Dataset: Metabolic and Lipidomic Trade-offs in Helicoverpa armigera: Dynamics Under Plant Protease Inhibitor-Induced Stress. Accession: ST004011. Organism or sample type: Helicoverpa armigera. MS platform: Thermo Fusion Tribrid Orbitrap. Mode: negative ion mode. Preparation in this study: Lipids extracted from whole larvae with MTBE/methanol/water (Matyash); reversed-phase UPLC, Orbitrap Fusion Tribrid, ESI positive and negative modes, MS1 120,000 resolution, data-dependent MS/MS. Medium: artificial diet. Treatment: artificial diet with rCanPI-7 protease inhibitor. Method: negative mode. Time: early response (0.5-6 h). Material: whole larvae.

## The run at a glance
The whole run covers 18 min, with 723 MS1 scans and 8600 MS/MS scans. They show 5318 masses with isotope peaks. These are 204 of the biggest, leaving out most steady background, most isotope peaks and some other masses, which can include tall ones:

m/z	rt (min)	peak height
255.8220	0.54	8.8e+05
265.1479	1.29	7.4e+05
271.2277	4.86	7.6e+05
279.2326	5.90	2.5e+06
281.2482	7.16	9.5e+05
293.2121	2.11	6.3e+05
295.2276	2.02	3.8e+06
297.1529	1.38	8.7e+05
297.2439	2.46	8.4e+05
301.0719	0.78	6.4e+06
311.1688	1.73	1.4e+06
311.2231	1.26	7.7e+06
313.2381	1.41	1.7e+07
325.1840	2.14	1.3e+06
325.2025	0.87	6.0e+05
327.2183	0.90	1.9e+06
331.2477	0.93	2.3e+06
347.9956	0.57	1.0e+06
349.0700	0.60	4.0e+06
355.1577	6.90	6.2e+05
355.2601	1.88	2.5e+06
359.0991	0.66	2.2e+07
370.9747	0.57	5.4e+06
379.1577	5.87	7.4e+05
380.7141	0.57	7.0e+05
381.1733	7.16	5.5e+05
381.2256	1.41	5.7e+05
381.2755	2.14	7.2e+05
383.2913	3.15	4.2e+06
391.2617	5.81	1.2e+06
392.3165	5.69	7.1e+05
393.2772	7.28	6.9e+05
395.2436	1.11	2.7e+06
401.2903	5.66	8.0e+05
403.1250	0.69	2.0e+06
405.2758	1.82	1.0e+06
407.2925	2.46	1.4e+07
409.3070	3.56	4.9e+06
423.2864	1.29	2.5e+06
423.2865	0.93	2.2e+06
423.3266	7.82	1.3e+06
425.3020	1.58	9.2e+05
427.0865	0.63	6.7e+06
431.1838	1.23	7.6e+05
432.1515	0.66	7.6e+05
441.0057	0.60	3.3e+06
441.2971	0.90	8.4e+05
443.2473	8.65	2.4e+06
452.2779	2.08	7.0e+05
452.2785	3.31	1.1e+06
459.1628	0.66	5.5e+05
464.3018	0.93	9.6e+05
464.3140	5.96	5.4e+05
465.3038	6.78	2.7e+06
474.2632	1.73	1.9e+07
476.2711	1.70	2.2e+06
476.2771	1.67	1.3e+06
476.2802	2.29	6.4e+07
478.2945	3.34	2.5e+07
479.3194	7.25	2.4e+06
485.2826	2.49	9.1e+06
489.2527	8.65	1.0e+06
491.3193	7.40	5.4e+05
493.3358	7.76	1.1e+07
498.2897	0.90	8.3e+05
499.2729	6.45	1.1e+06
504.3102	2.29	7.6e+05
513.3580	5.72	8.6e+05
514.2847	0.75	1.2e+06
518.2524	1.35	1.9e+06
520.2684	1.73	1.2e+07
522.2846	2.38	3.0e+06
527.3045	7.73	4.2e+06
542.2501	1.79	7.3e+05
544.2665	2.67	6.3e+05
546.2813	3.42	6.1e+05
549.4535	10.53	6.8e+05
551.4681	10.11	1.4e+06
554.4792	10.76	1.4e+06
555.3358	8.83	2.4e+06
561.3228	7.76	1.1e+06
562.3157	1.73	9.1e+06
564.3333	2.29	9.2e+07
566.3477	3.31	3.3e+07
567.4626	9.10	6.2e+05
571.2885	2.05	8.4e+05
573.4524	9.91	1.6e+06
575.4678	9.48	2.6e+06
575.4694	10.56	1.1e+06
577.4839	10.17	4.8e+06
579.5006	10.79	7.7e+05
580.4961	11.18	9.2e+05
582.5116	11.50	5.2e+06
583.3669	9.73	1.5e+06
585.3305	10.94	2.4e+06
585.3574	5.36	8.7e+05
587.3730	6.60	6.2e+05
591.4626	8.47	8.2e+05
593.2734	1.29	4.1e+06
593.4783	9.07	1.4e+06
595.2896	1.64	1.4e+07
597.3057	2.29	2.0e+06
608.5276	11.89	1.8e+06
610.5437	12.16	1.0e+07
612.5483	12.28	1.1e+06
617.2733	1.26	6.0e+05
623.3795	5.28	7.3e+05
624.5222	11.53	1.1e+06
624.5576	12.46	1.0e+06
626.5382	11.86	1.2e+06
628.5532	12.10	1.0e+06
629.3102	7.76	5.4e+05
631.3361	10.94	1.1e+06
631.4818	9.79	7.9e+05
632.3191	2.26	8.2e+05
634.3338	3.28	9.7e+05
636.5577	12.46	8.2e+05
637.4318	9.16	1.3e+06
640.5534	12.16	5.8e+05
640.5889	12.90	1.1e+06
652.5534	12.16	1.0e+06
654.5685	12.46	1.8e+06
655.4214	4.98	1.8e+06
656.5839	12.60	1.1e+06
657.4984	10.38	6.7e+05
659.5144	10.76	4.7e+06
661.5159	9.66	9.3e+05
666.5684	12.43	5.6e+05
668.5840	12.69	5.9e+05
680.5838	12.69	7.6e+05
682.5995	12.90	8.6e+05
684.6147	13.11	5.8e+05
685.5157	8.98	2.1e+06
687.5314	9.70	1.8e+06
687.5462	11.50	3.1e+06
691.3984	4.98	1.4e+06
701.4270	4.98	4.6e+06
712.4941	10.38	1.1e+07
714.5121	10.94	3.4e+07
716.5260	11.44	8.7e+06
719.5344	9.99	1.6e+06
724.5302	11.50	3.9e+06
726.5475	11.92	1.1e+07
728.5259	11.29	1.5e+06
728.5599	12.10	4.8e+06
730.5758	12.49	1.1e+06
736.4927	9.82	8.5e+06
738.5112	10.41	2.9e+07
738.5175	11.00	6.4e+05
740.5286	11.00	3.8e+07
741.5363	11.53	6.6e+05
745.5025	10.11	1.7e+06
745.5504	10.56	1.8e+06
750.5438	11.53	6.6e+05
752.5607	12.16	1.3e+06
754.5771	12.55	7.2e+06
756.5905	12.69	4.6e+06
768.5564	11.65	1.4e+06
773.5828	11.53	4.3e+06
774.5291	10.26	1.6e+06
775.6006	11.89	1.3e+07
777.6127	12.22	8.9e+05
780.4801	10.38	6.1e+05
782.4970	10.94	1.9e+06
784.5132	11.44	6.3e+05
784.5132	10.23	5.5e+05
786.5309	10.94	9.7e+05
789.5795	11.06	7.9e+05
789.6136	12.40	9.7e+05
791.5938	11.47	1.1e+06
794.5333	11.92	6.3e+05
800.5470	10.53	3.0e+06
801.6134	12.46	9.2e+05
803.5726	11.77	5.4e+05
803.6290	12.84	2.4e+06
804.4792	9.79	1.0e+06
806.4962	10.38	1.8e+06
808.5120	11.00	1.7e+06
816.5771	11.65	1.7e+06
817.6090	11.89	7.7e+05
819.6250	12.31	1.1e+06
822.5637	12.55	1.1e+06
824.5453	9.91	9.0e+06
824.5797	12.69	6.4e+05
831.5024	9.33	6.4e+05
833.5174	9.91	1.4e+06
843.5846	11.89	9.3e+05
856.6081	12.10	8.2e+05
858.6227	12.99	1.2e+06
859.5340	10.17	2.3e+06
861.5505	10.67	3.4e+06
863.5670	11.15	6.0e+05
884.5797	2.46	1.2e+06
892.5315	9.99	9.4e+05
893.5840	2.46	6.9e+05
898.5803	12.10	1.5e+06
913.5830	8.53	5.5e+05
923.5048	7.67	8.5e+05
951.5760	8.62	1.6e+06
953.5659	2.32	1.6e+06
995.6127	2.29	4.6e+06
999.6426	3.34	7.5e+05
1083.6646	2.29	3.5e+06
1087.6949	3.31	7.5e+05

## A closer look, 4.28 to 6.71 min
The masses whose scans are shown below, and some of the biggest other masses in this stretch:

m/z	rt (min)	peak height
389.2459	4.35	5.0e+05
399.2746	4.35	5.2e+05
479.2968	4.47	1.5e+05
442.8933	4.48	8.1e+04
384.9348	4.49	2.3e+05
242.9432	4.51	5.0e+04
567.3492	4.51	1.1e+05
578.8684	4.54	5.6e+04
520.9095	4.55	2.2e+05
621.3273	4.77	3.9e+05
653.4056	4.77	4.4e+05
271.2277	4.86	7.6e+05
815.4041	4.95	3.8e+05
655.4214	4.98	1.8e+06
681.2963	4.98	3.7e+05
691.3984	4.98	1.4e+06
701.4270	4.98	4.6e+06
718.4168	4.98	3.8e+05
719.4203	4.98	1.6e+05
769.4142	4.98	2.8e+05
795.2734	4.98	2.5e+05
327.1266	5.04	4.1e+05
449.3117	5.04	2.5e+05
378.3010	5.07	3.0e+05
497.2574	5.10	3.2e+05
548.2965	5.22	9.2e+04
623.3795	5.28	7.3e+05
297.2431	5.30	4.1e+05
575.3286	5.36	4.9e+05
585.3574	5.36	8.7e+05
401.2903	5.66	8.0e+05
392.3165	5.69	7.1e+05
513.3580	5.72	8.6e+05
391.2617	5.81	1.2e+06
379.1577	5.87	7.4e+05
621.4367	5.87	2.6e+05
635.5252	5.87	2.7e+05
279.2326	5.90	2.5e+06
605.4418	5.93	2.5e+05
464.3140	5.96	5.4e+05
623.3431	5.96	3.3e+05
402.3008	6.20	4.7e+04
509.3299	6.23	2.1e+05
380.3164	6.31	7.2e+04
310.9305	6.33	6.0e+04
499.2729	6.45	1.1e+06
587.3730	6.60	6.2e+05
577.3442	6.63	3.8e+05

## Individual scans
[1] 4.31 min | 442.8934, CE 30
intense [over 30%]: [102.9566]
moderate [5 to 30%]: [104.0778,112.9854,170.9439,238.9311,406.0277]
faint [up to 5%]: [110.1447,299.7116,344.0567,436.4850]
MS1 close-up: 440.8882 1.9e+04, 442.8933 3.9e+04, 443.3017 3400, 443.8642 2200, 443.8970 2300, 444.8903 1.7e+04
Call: Reads as inorganic or metal-containing ion.

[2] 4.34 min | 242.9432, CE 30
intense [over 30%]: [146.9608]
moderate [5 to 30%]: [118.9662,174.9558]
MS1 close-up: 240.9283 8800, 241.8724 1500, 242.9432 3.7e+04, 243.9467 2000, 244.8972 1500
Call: Reads as inorganic or metal-containing ion. This scan alone may not settle the call.

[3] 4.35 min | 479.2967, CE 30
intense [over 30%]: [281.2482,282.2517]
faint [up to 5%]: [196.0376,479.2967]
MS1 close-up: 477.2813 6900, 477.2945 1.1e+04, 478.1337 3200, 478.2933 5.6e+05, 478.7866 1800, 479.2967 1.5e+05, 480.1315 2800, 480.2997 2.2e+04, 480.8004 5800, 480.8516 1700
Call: The ion is C23H45NO7P-. What was isolated is the M+1 isotope of that ion.

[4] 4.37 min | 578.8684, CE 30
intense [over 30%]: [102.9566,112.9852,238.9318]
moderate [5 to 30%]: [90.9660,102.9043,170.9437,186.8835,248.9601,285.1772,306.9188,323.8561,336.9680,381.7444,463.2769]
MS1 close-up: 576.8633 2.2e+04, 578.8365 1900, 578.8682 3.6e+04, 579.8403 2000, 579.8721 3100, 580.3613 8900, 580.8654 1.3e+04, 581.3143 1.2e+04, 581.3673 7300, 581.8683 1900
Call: Reads as inorganic or metal-containing ion.

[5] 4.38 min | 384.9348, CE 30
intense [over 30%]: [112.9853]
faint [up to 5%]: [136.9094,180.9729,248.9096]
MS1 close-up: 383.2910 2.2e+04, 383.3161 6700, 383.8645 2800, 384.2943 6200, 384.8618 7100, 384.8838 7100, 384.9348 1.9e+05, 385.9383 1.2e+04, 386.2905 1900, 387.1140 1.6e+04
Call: Reads as salt cluster ion (C6O6F9Na2-).

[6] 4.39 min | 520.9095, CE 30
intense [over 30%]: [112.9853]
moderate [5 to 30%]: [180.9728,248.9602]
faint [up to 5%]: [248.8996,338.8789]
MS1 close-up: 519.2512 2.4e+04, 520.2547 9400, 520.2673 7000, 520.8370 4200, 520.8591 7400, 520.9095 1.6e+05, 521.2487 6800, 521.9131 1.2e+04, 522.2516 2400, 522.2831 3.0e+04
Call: Reads as inorganic or metal-containing ion.

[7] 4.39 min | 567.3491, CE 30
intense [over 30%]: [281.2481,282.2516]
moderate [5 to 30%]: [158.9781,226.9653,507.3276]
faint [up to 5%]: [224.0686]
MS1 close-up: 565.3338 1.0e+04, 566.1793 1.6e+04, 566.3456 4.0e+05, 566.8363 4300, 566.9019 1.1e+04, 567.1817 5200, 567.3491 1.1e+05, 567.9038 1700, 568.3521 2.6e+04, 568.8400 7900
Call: The ion is C27H53NO9P-. What was isolated is the M+1 isotope of that ion.

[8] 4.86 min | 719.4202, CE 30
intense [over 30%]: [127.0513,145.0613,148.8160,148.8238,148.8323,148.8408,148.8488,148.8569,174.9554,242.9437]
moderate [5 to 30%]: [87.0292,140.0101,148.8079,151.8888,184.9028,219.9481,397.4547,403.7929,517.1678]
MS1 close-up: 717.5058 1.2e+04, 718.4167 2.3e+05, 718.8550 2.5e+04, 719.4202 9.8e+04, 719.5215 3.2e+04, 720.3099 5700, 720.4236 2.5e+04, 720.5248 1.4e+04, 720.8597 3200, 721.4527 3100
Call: Not annotated.

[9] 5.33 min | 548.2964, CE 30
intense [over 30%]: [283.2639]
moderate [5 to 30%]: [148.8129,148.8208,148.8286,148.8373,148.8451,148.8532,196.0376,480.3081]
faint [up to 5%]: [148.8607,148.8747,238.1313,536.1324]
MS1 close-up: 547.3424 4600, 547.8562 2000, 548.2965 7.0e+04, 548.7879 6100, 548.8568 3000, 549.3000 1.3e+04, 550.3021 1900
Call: Ranked ion formulas (unconfirmed): C26H47NO9P-, score 0.14; C28H42N3O8-, score 0.10.

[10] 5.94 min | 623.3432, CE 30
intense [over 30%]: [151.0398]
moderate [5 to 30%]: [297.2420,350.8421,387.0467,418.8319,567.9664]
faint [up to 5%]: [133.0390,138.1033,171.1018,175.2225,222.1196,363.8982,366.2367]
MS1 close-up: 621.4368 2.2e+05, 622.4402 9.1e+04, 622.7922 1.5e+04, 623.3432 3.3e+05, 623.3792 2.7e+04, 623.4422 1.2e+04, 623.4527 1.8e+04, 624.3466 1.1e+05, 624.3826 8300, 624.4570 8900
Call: Best ion formula, uncertain: C33H51O11-.
Peak formulas, by exact mass: m/z 151.0398 C8H7O3-; m/z 171.1018 C9H15O3-; m/z 297.2420 C18H33O3-

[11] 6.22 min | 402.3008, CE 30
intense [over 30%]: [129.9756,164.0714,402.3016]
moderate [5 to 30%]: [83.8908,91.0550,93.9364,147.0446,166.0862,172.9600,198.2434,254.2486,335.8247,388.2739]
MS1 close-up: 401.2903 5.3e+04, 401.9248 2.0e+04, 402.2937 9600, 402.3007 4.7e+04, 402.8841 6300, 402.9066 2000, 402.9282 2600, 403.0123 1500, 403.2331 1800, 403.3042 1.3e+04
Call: The ion is C25H40NO3-. Likely class: Carboxylic acids and derivatives.
Peak formulas, by exact mass: m/z 91.0550 C7H7-; m/z 147.0446 C9H7O2-; m/z 164.0714 C9H10NO2-; m/z 166.0862 C9H12NO2-; m/z 254.2486 C16H32NO-; m/z 402.3016 precursor

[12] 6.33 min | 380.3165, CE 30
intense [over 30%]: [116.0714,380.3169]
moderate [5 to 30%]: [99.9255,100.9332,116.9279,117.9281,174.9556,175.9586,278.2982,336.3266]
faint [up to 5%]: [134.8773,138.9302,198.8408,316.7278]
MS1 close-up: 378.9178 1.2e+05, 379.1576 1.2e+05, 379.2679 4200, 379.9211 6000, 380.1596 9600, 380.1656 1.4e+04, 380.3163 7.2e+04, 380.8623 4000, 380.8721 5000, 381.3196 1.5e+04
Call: C23H42NO3-; most likely C23H43NO3 as [M-H]-. No structure assigned. Likely class: Carboxylic acids and derivatives.
Peak formulas, by exact mass: m/z 116.0714 C5H10NO2-; m/z 336.3266 C22H42NO-; m/z 380.3169 precursor

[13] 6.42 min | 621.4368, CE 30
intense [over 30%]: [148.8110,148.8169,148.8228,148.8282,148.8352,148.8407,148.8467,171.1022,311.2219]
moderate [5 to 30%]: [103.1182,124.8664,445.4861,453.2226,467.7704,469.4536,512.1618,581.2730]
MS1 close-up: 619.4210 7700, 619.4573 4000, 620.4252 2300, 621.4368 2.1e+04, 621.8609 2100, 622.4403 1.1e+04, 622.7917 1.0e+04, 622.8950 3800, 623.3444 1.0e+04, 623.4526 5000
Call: The ion is C36H61O8-. This scan alone may not settle the call. Some main peaks are unassigned, so the spectrum may be mixed.

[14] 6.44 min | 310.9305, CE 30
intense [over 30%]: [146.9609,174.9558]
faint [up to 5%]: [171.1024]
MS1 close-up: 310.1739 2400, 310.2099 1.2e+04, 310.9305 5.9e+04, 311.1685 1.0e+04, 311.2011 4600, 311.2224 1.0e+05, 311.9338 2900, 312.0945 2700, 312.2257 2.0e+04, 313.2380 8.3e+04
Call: Reads as inorganic or metal-containing ion. The spectrum may be mixed.

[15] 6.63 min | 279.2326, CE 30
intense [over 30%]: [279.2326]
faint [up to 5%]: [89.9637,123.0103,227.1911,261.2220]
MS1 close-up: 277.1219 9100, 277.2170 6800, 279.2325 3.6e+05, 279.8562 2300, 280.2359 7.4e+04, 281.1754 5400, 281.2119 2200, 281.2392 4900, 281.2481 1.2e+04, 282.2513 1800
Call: The ion is C18H31O2-. Possibly formed in the source.

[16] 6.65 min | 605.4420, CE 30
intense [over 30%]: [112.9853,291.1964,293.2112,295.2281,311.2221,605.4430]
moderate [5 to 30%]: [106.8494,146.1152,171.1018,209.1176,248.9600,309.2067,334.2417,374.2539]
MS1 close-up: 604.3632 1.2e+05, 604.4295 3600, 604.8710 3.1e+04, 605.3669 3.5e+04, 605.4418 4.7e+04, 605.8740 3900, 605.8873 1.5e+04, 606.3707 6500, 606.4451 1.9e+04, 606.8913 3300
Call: Best ion formula, uncertain: C36H61O7-. This scan alone may not settle the call. The spectrum may be mixed.
Peak formulas, by exact mass: m/z 171.1018 C9H15O3-; m/z 209.1176 C12H17O3-; m/z 291.1964 C18H27O3-; m/z 293.2112 C18H29O3-; m/z 295.2281 C18H31O3-; m/z 309.2067 C18H29O4-; m/z 311.2221 C18H31O4-; m/z 605.4430 precursor

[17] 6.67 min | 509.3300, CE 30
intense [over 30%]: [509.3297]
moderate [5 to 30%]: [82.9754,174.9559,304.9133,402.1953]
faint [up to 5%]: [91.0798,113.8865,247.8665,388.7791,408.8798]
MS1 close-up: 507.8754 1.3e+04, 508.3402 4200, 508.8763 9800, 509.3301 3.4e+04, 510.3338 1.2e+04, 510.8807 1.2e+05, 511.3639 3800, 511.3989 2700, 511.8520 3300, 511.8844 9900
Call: Best ion formula, uncertain: C29H49O5S-. This ion alone may not settle the call.

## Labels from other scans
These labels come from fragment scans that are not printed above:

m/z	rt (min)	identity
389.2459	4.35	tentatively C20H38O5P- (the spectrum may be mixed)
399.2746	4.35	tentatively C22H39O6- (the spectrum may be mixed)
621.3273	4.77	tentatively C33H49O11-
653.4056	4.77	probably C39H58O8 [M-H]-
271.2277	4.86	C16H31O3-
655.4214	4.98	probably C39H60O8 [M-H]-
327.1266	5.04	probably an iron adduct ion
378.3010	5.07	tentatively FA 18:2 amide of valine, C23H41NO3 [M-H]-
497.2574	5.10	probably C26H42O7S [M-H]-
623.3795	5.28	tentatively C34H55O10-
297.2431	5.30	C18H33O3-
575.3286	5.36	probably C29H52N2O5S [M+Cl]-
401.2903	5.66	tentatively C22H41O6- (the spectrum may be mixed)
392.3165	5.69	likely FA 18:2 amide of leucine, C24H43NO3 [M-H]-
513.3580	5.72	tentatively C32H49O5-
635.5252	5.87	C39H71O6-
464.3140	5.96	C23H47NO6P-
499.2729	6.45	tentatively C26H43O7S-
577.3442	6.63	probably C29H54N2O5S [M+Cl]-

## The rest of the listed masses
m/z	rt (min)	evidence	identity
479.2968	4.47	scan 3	perhaps an isotope peak of C23H45NO7P-
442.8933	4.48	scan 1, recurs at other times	probably an inorganic or metal-containing ion (perhaps background, or a peak's tail)
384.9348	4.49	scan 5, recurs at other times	probably a salt cluster ion (perhaps background, or a peak's tail)
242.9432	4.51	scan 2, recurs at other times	probably an inorganic or metal-containing ion (perhaps background, or a peak's tail)
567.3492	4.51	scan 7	perhaps an isotope peak of C27H53NO9P-
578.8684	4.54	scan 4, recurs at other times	probably an inorganic or metal-containing ion (perhaps background, or a peak's tail)
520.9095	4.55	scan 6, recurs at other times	probably an inorganic or metal-containing ion (perhaps background, or a peak's tail)
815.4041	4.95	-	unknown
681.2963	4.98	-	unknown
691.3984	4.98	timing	probably [M+Cl]- of the molecule that gives 655.4214 (C39H60O8)
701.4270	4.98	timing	probably [M+HCOO]- of the molecule that gives 655.4214 (C39H60O8)
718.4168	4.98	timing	probably [M+NO3]- of the molecule that gives 655.4214 (C39H60O8)
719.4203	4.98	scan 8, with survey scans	probably an isotope peak of 718.4168
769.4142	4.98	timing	probably [M+CF3COO]- of the molecule that gives 655.4214 (C39H60O8)
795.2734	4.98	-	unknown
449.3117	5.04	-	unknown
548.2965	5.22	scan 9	unknown
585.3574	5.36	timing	probably [M+HCOO]- of the molecule that gives 575.3286 (C29H52N2O5S)
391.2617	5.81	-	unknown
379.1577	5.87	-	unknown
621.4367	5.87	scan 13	probably C36H61O8- (the spectrum may be mixed)
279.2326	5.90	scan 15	probably C18H31O2-
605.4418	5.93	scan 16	tentatively C36H61O7- (the spectrum may be mixed)
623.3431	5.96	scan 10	tentatively C33H51O11-
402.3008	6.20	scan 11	C25H40NO3-
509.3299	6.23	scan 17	tentatively C29H49O5S-
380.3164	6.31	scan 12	probably C23H43NO3 [M-H]-
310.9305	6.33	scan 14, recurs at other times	probably an inorganic or metal-containing ion (perhaps background, or a peak's tail)
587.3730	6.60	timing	probably [M+HCOO]- of the molecule that gives 577.3442 (C29H54N2O5S)

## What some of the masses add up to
- At 4.98 min, 5 masses probably come from one molecule, C39H60O8: 655.4214 [M-H]-, 701.4270 [M+HCOO]-, 691.3984 [M+Cl]-, 718.4168 [M+NO3]- and 769.4142 [M+CF3COO]-.
- At 5.36 min, 2 masses probably come from one molecule, C29H52N2O5S: 575.3286 [M+Cl]- and 585.3574 [M+HCOO]-.
- At 6.63 min, 2 masses probably come from one molecule, C29H54N2O5S: 577.3442 [M+Cl]- and 587.3730 [M+HCOO]-.